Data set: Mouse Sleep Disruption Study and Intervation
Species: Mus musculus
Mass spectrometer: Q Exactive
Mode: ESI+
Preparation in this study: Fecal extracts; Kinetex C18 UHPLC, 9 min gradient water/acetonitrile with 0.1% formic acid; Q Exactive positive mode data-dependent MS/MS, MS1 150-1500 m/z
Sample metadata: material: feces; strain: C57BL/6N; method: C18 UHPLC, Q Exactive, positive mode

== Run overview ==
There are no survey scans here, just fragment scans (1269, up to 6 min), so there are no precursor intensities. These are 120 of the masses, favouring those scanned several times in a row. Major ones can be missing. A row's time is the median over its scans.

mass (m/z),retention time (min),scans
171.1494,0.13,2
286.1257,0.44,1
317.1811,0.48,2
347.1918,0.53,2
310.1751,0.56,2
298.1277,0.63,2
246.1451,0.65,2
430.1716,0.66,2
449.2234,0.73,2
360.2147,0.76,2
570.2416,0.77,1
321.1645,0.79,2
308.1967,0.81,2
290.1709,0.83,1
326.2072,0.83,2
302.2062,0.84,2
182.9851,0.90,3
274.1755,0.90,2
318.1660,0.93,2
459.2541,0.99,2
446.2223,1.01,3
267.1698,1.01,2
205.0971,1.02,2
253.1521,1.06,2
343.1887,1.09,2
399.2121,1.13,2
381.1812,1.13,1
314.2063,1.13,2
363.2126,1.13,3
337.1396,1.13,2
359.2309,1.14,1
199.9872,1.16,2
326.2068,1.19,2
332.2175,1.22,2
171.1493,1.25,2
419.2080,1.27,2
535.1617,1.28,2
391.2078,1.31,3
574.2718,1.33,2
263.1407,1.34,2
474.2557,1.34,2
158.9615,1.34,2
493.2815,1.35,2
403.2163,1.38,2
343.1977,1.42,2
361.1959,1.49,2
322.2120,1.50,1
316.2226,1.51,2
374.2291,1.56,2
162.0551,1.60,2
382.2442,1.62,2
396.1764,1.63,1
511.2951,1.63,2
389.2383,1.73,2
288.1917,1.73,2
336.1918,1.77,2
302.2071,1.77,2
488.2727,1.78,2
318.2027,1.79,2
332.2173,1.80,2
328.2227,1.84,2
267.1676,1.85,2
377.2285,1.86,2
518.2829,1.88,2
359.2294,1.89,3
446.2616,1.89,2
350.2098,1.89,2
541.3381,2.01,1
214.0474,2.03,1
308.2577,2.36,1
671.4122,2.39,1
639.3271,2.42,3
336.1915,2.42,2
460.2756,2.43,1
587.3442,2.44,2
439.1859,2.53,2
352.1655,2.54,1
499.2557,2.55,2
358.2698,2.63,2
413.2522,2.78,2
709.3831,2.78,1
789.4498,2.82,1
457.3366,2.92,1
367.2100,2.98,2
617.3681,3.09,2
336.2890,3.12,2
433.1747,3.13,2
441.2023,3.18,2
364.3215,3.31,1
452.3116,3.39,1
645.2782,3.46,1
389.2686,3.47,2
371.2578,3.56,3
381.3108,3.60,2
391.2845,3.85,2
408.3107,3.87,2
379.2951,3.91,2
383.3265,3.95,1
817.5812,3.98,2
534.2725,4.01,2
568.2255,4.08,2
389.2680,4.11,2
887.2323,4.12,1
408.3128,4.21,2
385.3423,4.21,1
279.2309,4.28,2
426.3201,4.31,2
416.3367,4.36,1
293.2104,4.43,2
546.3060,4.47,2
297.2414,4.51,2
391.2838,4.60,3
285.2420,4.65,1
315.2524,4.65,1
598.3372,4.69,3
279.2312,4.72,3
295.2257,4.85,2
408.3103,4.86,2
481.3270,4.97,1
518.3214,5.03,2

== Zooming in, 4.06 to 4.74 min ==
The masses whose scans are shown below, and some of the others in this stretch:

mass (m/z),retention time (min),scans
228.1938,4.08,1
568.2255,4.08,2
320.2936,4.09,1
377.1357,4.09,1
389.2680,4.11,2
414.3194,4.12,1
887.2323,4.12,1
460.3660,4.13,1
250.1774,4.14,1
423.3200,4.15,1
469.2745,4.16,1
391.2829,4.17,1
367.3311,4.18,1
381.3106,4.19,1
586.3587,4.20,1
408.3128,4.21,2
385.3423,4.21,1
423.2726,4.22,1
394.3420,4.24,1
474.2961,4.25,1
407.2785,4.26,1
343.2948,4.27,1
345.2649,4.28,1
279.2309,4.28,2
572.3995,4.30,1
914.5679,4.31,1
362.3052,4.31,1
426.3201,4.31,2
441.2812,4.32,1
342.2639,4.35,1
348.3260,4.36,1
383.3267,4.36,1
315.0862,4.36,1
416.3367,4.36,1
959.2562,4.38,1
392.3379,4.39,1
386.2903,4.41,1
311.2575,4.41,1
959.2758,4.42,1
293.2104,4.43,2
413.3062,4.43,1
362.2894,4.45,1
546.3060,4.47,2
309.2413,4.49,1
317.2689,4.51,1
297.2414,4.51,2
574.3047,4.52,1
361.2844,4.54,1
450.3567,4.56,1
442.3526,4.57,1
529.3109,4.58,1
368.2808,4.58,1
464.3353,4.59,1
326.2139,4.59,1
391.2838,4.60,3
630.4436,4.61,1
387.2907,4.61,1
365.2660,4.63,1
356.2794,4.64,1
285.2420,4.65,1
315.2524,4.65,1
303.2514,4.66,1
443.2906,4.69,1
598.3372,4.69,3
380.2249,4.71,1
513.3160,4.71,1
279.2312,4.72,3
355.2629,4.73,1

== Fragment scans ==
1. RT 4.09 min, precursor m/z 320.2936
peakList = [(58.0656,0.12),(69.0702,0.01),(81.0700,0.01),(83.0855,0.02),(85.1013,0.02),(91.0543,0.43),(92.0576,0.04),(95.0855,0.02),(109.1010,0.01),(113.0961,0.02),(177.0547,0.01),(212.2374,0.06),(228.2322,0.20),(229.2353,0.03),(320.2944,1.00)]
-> Ion C21H38NO+, likely [M]+ of C21H38NO; structure open. Estimated probability 0.93.
Peak assignments: m/z 58.0656 C3H8N+ | m/z 85.1013 C6H13+ | m/z 91.0543 C7H7+ | m/z 95.0855 C7H11+ | m/z 113.0961 C7H13O+ | m/z 212.2374 C14H30N+ (loss of C7H8O) | m/z 228.2322 C14H30NO+ (loss of C7H8) | m/z 320.2944 C21H38NO+ (precursor)
Chance of each structure for C21H38NO [M]+: benzyl-(12-hydroxydodecyl)-dimethylazanium, C[N+](C)(CCCCCCCCCCCCO)Cc1ccccc1, p=48% | benzyl-(2-hydroxydodecyl)-dimethylazanium, CCCCCCCCCCC(O)C[N+](C)(C)Cc1ccccc1, p=12% | benzyl-(11-hydroxydodecyl)-dimethylazanium, CC(O)CCCCCCCCCC[N+](C)(C)Cc1ccccc1, p=10% | not listed, p=30%

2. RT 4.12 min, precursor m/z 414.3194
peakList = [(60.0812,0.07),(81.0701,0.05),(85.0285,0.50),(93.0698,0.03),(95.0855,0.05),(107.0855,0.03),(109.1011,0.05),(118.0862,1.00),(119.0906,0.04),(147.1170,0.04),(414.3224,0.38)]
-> acylcarnitine; CAR 16:1;O; C23H43NO5; [M+H]+.
Peak assignments: m/z 60.0812 C3H10N+ | m/z 81.0701 C6H9+ | m/z 85.0285 C4H5O2+ | m/z 95.0855 C7H11+ | m/z 109.1011 C8H13+ | m/z 118.0862 C5H12NO2+ | m/z 414.3224 C23H44NO5+ (precursor)

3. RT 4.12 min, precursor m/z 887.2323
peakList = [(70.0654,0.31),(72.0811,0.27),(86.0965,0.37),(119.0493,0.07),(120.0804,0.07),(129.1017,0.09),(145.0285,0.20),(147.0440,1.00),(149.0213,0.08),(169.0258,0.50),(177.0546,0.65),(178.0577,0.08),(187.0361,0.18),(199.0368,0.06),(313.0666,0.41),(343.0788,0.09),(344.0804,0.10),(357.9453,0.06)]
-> Small ions: 86.0965 C5H12N+, 72.0811 C4H10N+, 70.0654 C4H8N+. Often a marker: 86.0965 (leucine or isoleucine immonium), 70.0654 (proline immonium); isomers are possible. No formula scored well. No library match.

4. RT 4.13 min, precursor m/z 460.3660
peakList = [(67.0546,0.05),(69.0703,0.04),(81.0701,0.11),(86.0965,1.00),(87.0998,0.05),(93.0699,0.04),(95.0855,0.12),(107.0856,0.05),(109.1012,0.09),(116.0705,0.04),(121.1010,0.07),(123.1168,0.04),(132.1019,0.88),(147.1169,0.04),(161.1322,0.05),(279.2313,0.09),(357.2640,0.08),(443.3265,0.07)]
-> Small ions: 161.1322 C12H17+, 121.1010 C9H13+, 109.1012 C8H13+, 95.0855 C7H11+, 86.0965 C5H12N+, 81.0701 C6H9+. Often a marker: 86.0965 (leucine or isoleucine immonium); isomers are possible. Tentative formulas, best first: C25H50NO6+, score 0.42. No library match.

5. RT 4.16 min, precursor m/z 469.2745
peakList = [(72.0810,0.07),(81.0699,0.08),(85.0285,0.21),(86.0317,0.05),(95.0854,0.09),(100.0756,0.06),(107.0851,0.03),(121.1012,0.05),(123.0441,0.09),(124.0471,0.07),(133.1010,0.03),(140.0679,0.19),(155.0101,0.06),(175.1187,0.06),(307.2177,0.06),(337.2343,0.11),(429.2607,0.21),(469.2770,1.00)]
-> Neutral losses: C5H8O4 to 337.2343. Small ions: 133.1010 C10H13+, 121.1012 C9H13+, 107.0851 C8H11+, 95.0854 C7H11+, 85.0285 C4H5O2+, 81.0699 C6H9+, 72.0810 C4H10N+. No formula scored well. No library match.

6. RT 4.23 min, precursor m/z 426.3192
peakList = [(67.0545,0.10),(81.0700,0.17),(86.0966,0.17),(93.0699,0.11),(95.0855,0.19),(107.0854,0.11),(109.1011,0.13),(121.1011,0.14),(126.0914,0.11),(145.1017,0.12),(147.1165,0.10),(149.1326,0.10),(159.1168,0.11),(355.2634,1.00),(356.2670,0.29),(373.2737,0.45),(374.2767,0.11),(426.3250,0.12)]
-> Composition C24H44NO5+; not identified further. Estimated probability 1.00. Likely class: Steroids and steroid derivatives.
Peak assignments: m/z 67.0545 C5H7+ | m/z 81.0700 C6H9+ | m/z 93.0699 C7H9+ | m/z 95.0855 C7H11+ | m/z 107.0854 C8H11+ | m/z 109.1011 C8H13+ | m/z 121.1011 C9H13+ | m/z 145.1017 C11H13+ | m/z 147.1165 C11H15+ | m/z 149.1326 C11H17+ | m/z 159.1168 C12H15+ | m/z 355.2634 C24H35O2+ | m/z 373.2737 C24H37O3+ (loss of 2 H2O + NH3) | m/z 426.3250 C24H44NO5+ (precursor)

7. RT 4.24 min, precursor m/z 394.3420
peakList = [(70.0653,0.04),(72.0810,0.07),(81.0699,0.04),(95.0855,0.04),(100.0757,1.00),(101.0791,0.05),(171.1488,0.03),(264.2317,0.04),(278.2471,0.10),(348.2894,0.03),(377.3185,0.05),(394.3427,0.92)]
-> Ion C23H44N3O2+, likely [M+H]+ of C23H43N3O2; structure open. Estimated probability 0.95.
Peak assignments: m/z 72.0810 C4H10N+ | m/z 81.0699 C6H9+ | m/z 100.0757 C5H10NO+ | m/z 264.2317 C17H30NO+ (loss of C6H14N2O) | m/z 278.2471 C18H32NO+ (loss of C5H12N2O) | m/z 377.3185 C23H41N2O2+ (loss of NH3) | m/z 394.3427 C23H44N3O2+ (precursor)
Chance of each structure for C23H43N3O2 [M+H]+: CCCCCC=CCC=CCCCC(=O)NCCCCNCCCNC(C)=O (in silico), p=15% | not listed, p=85%

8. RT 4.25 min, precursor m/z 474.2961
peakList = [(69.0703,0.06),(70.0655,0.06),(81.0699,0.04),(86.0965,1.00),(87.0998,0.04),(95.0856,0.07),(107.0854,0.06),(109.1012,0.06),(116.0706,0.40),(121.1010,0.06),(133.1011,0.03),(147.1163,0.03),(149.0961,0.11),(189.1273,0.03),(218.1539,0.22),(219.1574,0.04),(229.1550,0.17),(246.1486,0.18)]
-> Composition C26H40N3O5+; not identified further. Estimated probability 0.95. Likely class: Carboxylic acids and derivatives.
Peak assignments: m/z 69.0703 C5H9+ | m/z 70.0655 C4H8N+ | m/z 86.0965 C5H12N+ | m/z 95.0856 C7H11+ | m/z 107.0854 C8H11+ | m/z 109.1012 C8H13+ | m/z 116.0706 C5H10NO2+ | m/z 121.1010 C9H13+ | m/z 149.0961 C10H13O+ | m/z 218.1539 C14H20NO+ | m/z 229.1550 C11H21N2O3+ | m/z 246.1486 C15H20NO2+

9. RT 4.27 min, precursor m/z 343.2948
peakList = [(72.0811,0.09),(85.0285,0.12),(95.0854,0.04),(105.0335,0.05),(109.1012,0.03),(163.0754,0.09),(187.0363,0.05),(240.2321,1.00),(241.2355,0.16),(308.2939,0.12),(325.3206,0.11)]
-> Formula C19H39N2O3, ion [M]+. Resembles Lauramidopropyl betaine (CCCCCCCCCCCC(=O)NCCC[N+](C)(C)CC(=O)O) but not peak for peak; possibly an isomer. Branching and double-bond position are not determined by this spectrum.
Peak assignments: m/z 95.0854 C7H11+ | m/z 109.1012 C8H13+ | m/z 240.2321 C15H30NO+ (loss of C4H9NO2)

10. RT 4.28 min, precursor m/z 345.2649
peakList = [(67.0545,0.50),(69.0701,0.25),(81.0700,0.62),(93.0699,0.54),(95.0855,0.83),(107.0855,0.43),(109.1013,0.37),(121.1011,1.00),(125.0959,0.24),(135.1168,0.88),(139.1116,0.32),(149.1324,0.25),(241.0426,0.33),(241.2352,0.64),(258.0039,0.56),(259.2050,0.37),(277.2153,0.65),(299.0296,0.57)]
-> Ion C19H37O5+, likely [M+H]+ of C19H36O5; structure open. Estimated probability 0.95. Likely class: Fatty Acyls.
Peak assignments: m/z 67.0545 C5H7+ | m/z 69.0701 C5H9+ | m/z 81.0700 C6H9+ | m/z 93.0699 C7H9+ | m/z 95.0855 C7H11+ | m/z 107.0855 C8H11+ | m/z 109.1013 C8H13+ | m/z 121.1011 C9H13+ | m/z 125.0959 C8H13O+ | m/z 135.1168 C10H15+ | m/z 139.1116 C9H15O+ | m/z 149.1324 C11H17+ | m/z 259.2050 C18H27O+ | m/z 277.2153 C18H29O2+

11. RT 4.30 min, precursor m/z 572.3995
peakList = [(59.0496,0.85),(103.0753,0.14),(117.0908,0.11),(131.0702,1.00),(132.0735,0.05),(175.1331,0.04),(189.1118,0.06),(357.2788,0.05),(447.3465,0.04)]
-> Ion C27H58NO11+, likely [M+NH4]+ of C27H54O11; structure open. Estimated probability 0.98.
Peak assignments: m/z 59.0496 C3H7O+ | m/z 103.0753 C5H11O2+ | m/z 117.0908 C6H13O2+ | m/z 131.0702 C6H11O3+ | m/z 175.1331 C9H19O3+ | m/z 189.1118 C9H17O4+
Chance of each structure for C27H54O11 [M+NH4]+: CC(O)COC(C)COC(C)COC(C)COC(C)COC(C)COC(C)COC(C)COC(C)C(=O)O (in silico), p=10% | CC(O)COC(C)COC(C)COC(C)C(=O)OC(C)COC(C)COC(C)COC(C)COC(C)CO, p=8% | CC(O)COC(C)COC(C)COC(C)COC(C)COC(C)COC(C)COC(C)COCCC(=O)O, p=7% | not listed, p=75%

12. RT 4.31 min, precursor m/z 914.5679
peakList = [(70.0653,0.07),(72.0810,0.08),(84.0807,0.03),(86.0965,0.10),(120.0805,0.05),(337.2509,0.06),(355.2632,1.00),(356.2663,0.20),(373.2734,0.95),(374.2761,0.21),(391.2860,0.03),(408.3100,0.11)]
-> Small ions: 86.0965 C5H12N+, 72.0810 C4H10N+, 70.0653 C4H8N+. No formula scored well. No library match.

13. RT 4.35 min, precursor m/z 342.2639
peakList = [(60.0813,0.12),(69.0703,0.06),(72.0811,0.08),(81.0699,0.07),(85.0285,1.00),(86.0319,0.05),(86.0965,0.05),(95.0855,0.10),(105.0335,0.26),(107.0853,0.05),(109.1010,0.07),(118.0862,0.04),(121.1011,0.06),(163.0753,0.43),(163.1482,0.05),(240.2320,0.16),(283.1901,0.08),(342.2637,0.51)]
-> CAR 12:1, C19H35NO4, [M+H]+; acylcarnitine by its class-specific fragments.
Peak assignments: m/z 60.0813 C3H10N+ | m/z 69.0703 C5H9+ | m/z 72.0811 C4H10N+ | m/z 81.0699 C6H9+ | m/z 85.0285 C4H5O2+ | m/z 86.0965 C5H12N+ | m/z 95.0855 C7H11+ | m/z 105.0335 C7H5O+ | m/z 107.0853 C8H11+ | m/z 109.1010 C8H13+ | m/z 118.0862 C5H12NO2+ | m/z 121.1011 C9H13+ | m/z 163.0753 C10H11O2+ | m/z 163.1482 C12H19+ (loss of C7H17NO4) | m/z 240.2320 C15H30NO+ (loss of C4H6O3) | m/z 283.1901 C16H27O4+ (loss of C3H9N) | m/z 342.2637 C19H36NO4+ (precursor)

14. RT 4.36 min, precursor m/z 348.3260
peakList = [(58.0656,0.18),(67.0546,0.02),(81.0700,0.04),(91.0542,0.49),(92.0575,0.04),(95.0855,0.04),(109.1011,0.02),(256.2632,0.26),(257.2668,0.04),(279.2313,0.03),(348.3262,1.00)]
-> Ion C23H42NO+, likely [M]+ of C23H42NO; structure open. Estimated probability 0.91. Likely class: Benzene and substituted derivatives.
Peak assignments: m/z 58.0656 C3H8N+ | m/z 67.0546 C5H7+ | m/z 81.0700 C6H9+ | m/z 91.0542 C7H7+ | m/z 95.0855 C7H11+ | m/z 256.2632 C16H34NO+ (loss of C7H8) | m/z 348.3262 C23H42NO+ (precursor)
Chance of each structure for C23H42NO [M]+: CCCCCCCCCCCCC(O)C[N+](C)(C)Cc1ccccc1 (in silico), p=8% | CC(O)CCCCCCCCCCCC[N+](C)(C)Cc1ccccc1 (in silico), p=3% | not listed, p=89%

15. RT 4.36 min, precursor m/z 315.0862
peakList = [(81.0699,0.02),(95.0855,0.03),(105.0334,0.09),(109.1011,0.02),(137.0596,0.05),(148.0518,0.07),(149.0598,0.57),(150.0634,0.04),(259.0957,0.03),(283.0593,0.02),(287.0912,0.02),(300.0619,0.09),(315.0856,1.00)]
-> Ion C17H15O6+, likely [M+H]+ of C17H14O6; structure open. Estimated probability 0.98.
Peak assignments: m/z 105.0334 C7H5O+ | m/z 137.0596 C8H9O2+ (loss of C9H6O4) | m/z 149.0598 C9H9O2+ (loss of C8H6O4) | m/z 259.0957 C15H15O4+ (loss of C2O2) | m/z 315.0856 C17H15O6+ (precursor)
Chance of each structure for C17H14O6 [M+H]+: COc1ccc(C=C2Oc3c(ccc(O)c3O)C2=O)c(OC)c1, p=6% | COc1ccc(C=C2Oc3cc(O)cc(O)c3C2=O)c(OC)c1, p=5% | not listed, p=89%

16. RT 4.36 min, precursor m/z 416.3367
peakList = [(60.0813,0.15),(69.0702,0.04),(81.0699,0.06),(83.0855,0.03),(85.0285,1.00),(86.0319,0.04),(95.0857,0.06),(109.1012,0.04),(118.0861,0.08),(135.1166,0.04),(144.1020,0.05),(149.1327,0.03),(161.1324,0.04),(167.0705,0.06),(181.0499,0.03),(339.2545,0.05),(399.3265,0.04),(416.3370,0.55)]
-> acylcarnitine; CAR 16:0;O; C23H45NO5; [M+H]+. Only the carbons, unsaturation and extra oxygens of the chain are known.
Peak assignments: m/z 60.0813 C3H10N+ | m/z 81.0699 C6H9+ | m/z 85.0285 C4H5O2+ | m/z 95.0857 C7H11+ | m/z 109.1012 C8H13+ | m/z 118.0861 C5H12NO2+ | m/z 144.1020 C7H14NO2+ | m/z 161.1324 C12H17+ | m/z 167.0705 C9H11O3+ | m/z 339.2545 C20H35O4+ | m/z 416.3370 C23H46NO5+ (precursor)

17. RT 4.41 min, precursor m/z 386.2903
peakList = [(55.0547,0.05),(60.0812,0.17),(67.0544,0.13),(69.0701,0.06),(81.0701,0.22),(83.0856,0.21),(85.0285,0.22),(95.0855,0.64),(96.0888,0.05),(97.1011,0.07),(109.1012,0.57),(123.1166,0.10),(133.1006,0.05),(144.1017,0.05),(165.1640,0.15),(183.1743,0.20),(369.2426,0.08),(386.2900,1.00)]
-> Composition C21H40NO5+; not identified further. Estimated probability 1.00.
Peak assignments: m/z 55.0547 C4H7+ | m/z 60.0812 C3H10N+ | m/z 67.0544 C5H7+ | m/z 69.0701 C5H9+ | m/z 81.0701 C6H9+ | m/z 83.0856 C6H11+ | m/z 85.0285 C4H5O2+ | m/z 95.0855 C7H11+ | m/z 97.1011 C7H13+ | m/z 109.1012 C8H13+ | m/z 123.1166 C9H15+ | m/z 133.1006 C10H13+ | m/z 144.1017 C7H14NO2+ | m/z 165.1640 C12H21+ | m/z 183.1743 C12H23O+ | m/z 386.2900 C21H40NO5+ (precursor)

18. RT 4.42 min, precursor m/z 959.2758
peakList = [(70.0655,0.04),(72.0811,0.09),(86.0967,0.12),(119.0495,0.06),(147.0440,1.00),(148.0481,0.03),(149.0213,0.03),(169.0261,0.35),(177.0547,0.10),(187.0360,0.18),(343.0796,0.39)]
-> Small ions: 86.0967 C5H12N+, 72.0811 C4H10N+. No formula scored well. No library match.

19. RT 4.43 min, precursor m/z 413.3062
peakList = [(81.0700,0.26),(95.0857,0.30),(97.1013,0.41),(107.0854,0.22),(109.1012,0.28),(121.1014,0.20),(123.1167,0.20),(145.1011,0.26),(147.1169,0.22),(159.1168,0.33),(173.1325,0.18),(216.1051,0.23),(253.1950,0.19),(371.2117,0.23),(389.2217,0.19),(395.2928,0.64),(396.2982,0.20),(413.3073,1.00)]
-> Composition C27H41O3+; not identified further. Estimated probability 1.00. Likely class: Steroids and steroid derivatives.
Peak assignments: m/z 81.0700 C6H9+ | m/z 95.0857 C7H11+ | m/z 97.1013 C7H13+ | m/z 107.0854 C8H11+ | m/z 109.1012 C8H13+ | m/z 121.1014 C9H13+ | m/z 123.1167 C9H15+ | m/z 145.1011 C11H13+ | m/z 147.1169 C11H15+ | m/z 159.1168 C12H15+ | m/z 173.1325 C13H17+ | m/z 253.1950 C19H25+ (loss of C8H16O3) | m/z 395.2928 C27H39O2+ (loss of H2O) | m/z 413.3073 C27H41O3+ (precursor)

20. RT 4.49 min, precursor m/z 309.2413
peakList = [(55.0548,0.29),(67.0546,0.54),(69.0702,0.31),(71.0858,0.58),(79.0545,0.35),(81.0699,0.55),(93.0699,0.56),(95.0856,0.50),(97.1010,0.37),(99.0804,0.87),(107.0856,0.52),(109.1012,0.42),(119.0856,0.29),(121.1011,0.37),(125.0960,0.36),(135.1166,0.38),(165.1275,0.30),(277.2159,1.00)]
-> Composition C19H33O3+; not identified further. Estimated probability 1.00.
Peak assignments: m/z 55.0548 C4H7+ | m/z 67.0546 C5H7+ | m/z 69.0702 C5H9+ | m/z 71.0858 C5H11+ | m/z 79.0545 C6H7+ | m/z 81.0699 C6H9+ | m/z 93.0699 C7H9+ | m/z 95.0856 C7H11+ | m/z 97.1010 C7H13+ | m/z 99.0804 C6H11O+ | m/z 107.0856 C8H11+ | m/z 109.1012 C8H13+ | m/z 119.0856 C9H11+ (loss of C10H22O3) | m/z 121.1011 C9H13+ (loss of C10H20O3) | m/z 125.0960 C8H13O+ (loss of C11H20O2) | m/z 135.1166 C10H15+ (loss of C9H18O3) | m/z 165.1275 C11H17O+ (loss of C8H16O2) | m/z 277.2159 C18H29O2+ (loss of CH4O)

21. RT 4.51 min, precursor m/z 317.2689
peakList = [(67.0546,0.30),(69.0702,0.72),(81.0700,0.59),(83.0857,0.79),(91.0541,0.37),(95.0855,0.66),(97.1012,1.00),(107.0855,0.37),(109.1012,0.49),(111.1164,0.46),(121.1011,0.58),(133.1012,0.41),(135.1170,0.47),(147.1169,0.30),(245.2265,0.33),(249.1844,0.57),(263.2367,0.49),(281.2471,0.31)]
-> [M+H]+ of C18H36O4; probably 9,10-Dihydroxystearic acid, CCCCCCCCC(O)C(O)CCCCCCCC(=O)O or a near isomer. Estimated probability 0.82. Likely class: Fatty Acyls.
Peak assignments: m/z 67.0546 C5H7+ | m/z 69.0702 C5H9+ | m/z 81.0700 C6H9+ | m/z 83.0857 C6H11+ | m/z 91.0541 C7H7+ | m/z 95.0855 C7H11+ | m/z 97.1012 C7H13+ | m/z 107.0855 C8H11+ | m/z 109.1012 C8H13+ | m/z 111.1164 C8H15+ | m/z 121.1011 C9H13+ | m/z 133.1012 C10H13+ | m/z 135.1170 C10H15+ | m/z 147.1169 C11H15+ | m/z 245.2265 C18H29+ | m/z 263.2367 C18H31O+ (loss of 3 H2O) | m/z 281.2471 C18H33O2+ (loss of 2 H2O)

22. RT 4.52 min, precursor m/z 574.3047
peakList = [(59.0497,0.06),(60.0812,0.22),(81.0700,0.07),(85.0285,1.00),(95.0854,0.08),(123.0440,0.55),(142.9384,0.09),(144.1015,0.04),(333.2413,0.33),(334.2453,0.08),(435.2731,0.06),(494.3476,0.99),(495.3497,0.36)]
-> Ion C28H48NO9S+, likely [M+H]+ of C28H47NO9S; structure open. Estimated probability 0.96.
Peak assignments: m/z 59.0497 C3H7O+ | m/z 60.0812 C3H10N+ | m/z 81.0700 C6H9+ | m/z 85.0285 C4H5O2+ | m/z 95.0854 C7H11+ | m/z 123.0440 C7H7O2+ | m/z 333.2413 C21H33O3+ | m/z 435.2731 C25H39O6+ (loss of C3H9NO3S) | m/z 494.3476 C28H48NO6+ (loss of SO3)
Chance of each structure for C28H47NO9S [M+H]+: C[N+](C)(C)CC(CC(=O)[O-])OC(=O)CCCCCCCCCCCCCCc1cc(O)cc(OS(=O)(=O)O)c1 (in silico), p=22% | not listed, p=78%

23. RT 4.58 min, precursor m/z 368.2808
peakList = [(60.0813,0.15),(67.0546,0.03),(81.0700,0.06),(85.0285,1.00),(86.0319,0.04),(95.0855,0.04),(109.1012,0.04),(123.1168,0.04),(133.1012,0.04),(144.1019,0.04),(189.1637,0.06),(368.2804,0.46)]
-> Composition C21H38NO4+; not identified further. Estimated probability 1.00. Likely class: Fatty Acyls.
Peak assignments: m/z 60.0813 C3H10N+ | m/z 81.0700 C6H9+ | m/z 85.0285 C4H5O2+ | m/z 109.1012 C8H13+ | m/z 133.1012 C10H13+ | m/z 189.1637 C14H21+ (loss of C7H17NO4) | m/z 368.2804 C21H38NO4+ (precursor)

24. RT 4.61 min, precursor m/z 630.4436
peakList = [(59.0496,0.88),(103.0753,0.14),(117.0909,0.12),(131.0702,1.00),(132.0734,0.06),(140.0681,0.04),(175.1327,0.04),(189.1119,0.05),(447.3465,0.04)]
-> Ion C30H64NO12+, likely [M+NH4]+ of C30H60O12; structure open. Estimated probability 0.95.
Peak assignments: m/z 59.0496 C3H7O+ | m/z 103.0753 C5H11O2+ | m/z 117.0909 C6H13O2+ | m/z 131.0702 C6H11O3+ | m/z 175.1327 C9H19O3+ | m/z 189.1119 C9H17O4+
Chance of each structure for C30H60O12 [M+NH4]+: CC(O)COC(C)COC(C)COC(C)COC(C)COC(C)COC(C)COC(C)COC(C)COC(C)C(=O)O (in silico), p=11% | CC(O)COC(C)COC(C)COC(C)COC(C)COC(C)COC(C)COC(C)COC(C)COCCC(=O)O, p=4% | not listed, p=85%

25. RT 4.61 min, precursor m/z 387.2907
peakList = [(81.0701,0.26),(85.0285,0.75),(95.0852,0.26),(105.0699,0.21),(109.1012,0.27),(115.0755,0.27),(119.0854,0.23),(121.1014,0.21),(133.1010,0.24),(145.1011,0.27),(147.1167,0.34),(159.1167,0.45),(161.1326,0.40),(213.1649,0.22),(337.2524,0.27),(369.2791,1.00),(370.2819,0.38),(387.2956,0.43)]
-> Composition C25H39O3+; not identified further. Estimated probability 1.00. Likely class: Steroids and steroid derivatives.
Peak assignments: m/z 81.0701 C6H9+ | m/z 85.0285 C4H5O2+ | m/z 95.0852 C7H11+ | m/z 105.0699 C8H9+ | m/z 109.1012 C8H13+ | m/z 115.0755 C6H11O2+ | m/z 119.0854 C9H11+ | m/z 121.1014 C9H13+ | m/z 133.1010 C10H13+ | m/z 145.1011 C11H13+ | m/z 147.1167 C11H15+ | m/z 159.1167 C12H15+ | m/z 161.1326 C12H17+ | m/z 213.1649 C16H21+ (loss of C9H18O3) | m/z 337.2524 C24H33O+ | m/z 369.2791 C25H37O2+ (loss of H2O)

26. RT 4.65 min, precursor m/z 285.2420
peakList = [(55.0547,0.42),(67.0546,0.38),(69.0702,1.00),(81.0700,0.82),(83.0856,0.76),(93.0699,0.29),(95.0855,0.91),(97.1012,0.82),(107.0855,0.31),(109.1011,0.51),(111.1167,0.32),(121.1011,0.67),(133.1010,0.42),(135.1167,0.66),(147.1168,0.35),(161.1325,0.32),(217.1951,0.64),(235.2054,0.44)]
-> Composition C17H33O3+; not identified further. Estimated probability 1.00. Likely class: Fatty Acyls.
Peak assignments: m/z 55.0547 C4H7+ | m/z 67.0546 C5H7+ | m/z 69.0702 C5H9+ | m/z 81.0700 C6H9+ | m/z 83.0856 C6H11+ | m/z 93.0699 C7H9+ | m/z 95.0855 C7H11+ (loss of C10H22O3) | m/z 97.1012 C7H13+ (loss of C10H20O3) | m/z 107.0855 C8H11+ | m/z 109.1011 C8H13+ (loss of C9H20O3) | m/z 111.1167 C8H15+ (loss of C9H18O3) | m/z 121.1011 C9H13+ | m/z 133.1010 C10H13+ | m/z 135.1167 C10H15+ | m/z 147.1168 C11H15+ | m/z 217.1951 C16H25+ | m/z 235.2054 C16H27O+

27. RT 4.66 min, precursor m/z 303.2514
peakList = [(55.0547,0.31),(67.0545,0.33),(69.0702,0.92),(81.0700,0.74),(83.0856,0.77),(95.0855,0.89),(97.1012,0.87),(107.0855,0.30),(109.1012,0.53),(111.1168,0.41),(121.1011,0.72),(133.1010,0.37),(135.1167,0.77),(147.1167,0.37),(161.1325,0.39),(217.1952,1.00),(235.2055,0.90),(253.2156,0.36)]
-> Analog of Nephrosteranic acid (CCCCCCCCCCCC1OC(=O)C(C)C1C(=O)O); mass difference +4.0313, +H4. Ion C17H35O4+, neutral C17H34O4. The scaffold is a hypothesis.
Peak assignments: m/z 55.0547 C4H7+ | m/z 67.0545 C5H7+ | m/z 69.0702 C5H9+ | m/z 81.0700 C6H9+ | m/z 83.0856 C6H11+ | m/z 95.0855 C7H11+ | m/z 97.1012 C7H13+ | m/z 107.0855 C8H11+ | m/z 109.1012 C8H13+ | m/z 111.1168 C8H15+ (loss of C9H20O4) | m/z 121.1011 C9H13+ | m/z 133.1010 C10H13+ | m/z 135.1167 C10H15+ | m/z 147.1167 C11H15+ | m/z 161.1325 C12H17+ | m/z 217.1952 C16H25+ | m/z 235.2055 C16H27O+

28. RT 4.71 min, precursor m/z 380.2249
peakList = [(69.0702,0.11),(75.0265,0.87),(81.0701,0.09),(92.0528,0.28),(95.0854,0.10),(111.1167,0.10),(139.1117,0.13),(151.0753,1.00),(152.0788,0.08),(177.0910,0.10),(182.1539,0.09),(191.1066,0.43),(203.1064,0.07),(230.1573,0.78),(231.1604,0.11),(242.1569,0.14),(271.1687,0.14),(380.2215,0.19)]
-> Ion C21H34NO3S+, likely [M+H]+ of C21H33NO3S; structure open. Estimated probability 0.99. Likely class: Benzopyrans.
Peak assignments: m/z 69.0702 C5H9+ | m/z 75.0265 C3H7S+ | m/z 81.0701 C6H9+ | m/z 92.0528 C3H10NS+ | m/z 95.0854 C7H11+ | m/z 111.1167 C8H15+ | m/z 139.1117 C9H15O+ | m/z 151.0753 C9H11O2+ | m/z 177.0910 C11H13O2+ | m/z 182.1539 C11H20NO+ (loss of C10H14O2S) | m/z 191.1066 C12H15O2+ (loss of C9H19NOS) | m/z 203.1064 C13H15O2+ (loss of C8H19NOS) | m/z 230.1573 C12H24NOS+ (loss of C9H10O2) | m/z 242.1569 C13H24NOS+ (loss of C8H10O2) | m/z 271.1687 C18H23O2+ | m/z 380.2215 C21H34NO3S+ (precursor)
Chance of each structure for C21H33NO3S [M+H]+: CSCCNC(=O)C(C)CCCC1(C)CCc2cc(O)c(C)c(C)c2O1 (in silico), p=21% | not listed, p=79%

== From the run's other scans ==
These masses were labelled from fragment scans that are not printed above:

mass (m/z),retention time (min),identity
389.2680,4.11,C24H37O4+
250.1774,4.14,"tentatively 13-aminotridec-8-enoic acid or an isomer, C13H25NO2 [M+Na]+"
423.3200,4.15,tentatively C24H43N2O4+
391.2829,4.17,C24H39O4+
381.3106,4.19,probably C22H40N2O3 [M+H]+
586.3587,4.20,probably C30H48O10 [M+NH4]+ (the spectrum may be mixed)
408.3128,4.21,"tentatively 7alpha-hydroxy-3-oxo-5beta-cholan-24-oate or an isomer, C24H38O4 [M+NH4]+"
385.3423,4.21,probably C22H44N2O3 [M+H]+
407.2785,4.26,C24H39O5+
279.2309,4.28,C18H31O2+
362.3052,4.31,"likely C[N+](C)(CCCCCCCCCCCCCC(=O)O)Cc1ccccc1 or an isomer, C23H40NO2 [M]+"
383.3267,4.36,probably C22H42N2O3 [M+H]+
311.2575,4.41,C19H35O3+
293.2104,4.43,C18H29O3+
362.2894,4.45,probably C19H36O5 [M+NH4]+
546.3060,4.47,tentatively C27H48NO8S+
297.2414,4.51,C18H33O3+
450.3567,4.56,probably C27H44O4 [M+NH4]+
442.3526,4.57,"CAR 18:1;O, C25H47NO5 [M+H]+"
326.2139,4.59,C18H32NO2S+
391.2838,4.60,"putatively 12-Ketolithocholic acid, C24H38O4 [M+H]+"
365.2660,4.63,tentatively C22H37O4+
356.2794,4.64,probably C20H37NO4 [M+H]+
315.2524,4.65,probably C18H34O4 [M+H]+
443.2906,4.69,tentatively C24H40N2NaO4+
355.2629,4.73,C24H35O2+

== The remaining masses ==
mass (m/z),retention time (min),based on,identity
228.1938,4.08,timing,probably [M+H]+ of the molecule that gives 250.1774 (tentatively 13-aminotridec-8-enoic acid or an isomer)
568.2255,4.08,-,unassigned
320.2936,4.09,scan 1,probably C21H38NO [M]+
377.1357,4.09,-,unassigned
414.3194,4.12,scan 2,"CAR 16:1;O, C23H43NO5 [M+H]+"
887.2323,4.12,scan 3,unassigned
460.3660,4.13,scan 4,unassigned
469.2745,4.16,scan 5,unassigned
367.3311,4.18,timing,probably [M+H-H2O]+ of the molecule that gives 385.3423 (C22H44N2O3)
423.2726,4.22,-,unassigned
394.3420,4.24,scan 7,probably C23H43N3O2 [M+H]+
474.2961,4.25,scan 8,C26H40N3O5+
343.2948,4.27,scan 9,"tentatively Lauramidopropyl betaine or an isomer, C19H39N2O3 [M]+, usually a lab contaminant"
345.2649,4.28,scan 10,probably C19H36O5 [M+H]+
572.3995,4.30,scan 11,probably C27H54O11 [M+NH4]+
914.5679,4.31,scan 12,unassigned
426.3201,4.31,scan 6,C24H44NO5+
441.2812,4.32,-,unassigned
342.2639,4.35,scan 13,"CAR 12:1, C19H35NO4 [M+H]+"
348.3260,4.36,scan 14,probably C23H42NO [M]+
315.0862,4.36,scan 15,probably C17H14O6 [M+H]+
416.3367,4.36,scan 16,"CAR 16:0;O, C23H45NO5 [M+H]+"
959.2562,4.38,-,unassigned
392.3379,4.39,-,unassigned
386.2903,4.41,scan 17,C21H40NO5+
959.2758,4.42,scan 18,unassigned
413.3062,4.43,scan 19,C27H41O3+
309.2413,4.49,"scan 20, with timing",probably [M+H-2H2O]+ of the molecule that gives 362.2894 (C19H36O5)
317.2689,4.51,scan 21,"likely 9,10-Dihydroxystearic acid or an isomer, C18H36O4 [M+H]+"
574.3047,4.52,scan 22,probably C28H47NO9S [M+H]+
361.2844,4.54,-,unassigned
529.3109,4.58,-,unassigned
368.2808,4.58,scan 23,C21H38NO4+
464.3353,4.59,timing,probably [M+Na]+ of the molecule that gives 442.3526 (CAR 18:1;O)
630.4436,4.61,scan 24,probably C30H60O12 [M+NH4]+
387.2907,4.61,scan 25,C25H39O3+
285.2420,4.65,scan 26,C17H33O3+
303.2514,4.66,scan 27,C17H35O4+
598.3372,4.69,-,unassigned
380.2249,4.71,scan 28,probably C21H33NO3S [M+H]+
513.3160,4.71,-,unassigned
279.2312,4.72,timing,probably [M+H-2H2O]+ of the molecule that gives 315.2524 (C18H34O4)

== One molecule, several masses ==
- At 4.14 min, 2 masses probably come from one molecule, tentatively 13-aminotridec-8-enoic acid or an isomer (C13H25NO2): 250.1774 [M+Na]+ and 228.1938 [M+H]+.
- At 4.21 min, 2 masses probably come from one molecule, C22H44N2O3: 385.3423 [M+H]+ and 367.3311 [M+H-H2O]+.
- At 4.45 min, 2 masses probably come from one molecule, C19H36O5: 362.2894 [M+NH4]+ and 309.2413 [M+H-2H2O]+.
- At 4.57 min, 2 masses probably come from one molecule, CAR 18:1;O (C25H47NO5): 442.3526 [M+H]+ and 464.3353 [M+Na]+.
- At 4.65 min, 2 masses probably come from one molecule, C18H34O4: 315.2524 [M+H]+ and 279.2312 [M+H-2H2O]+.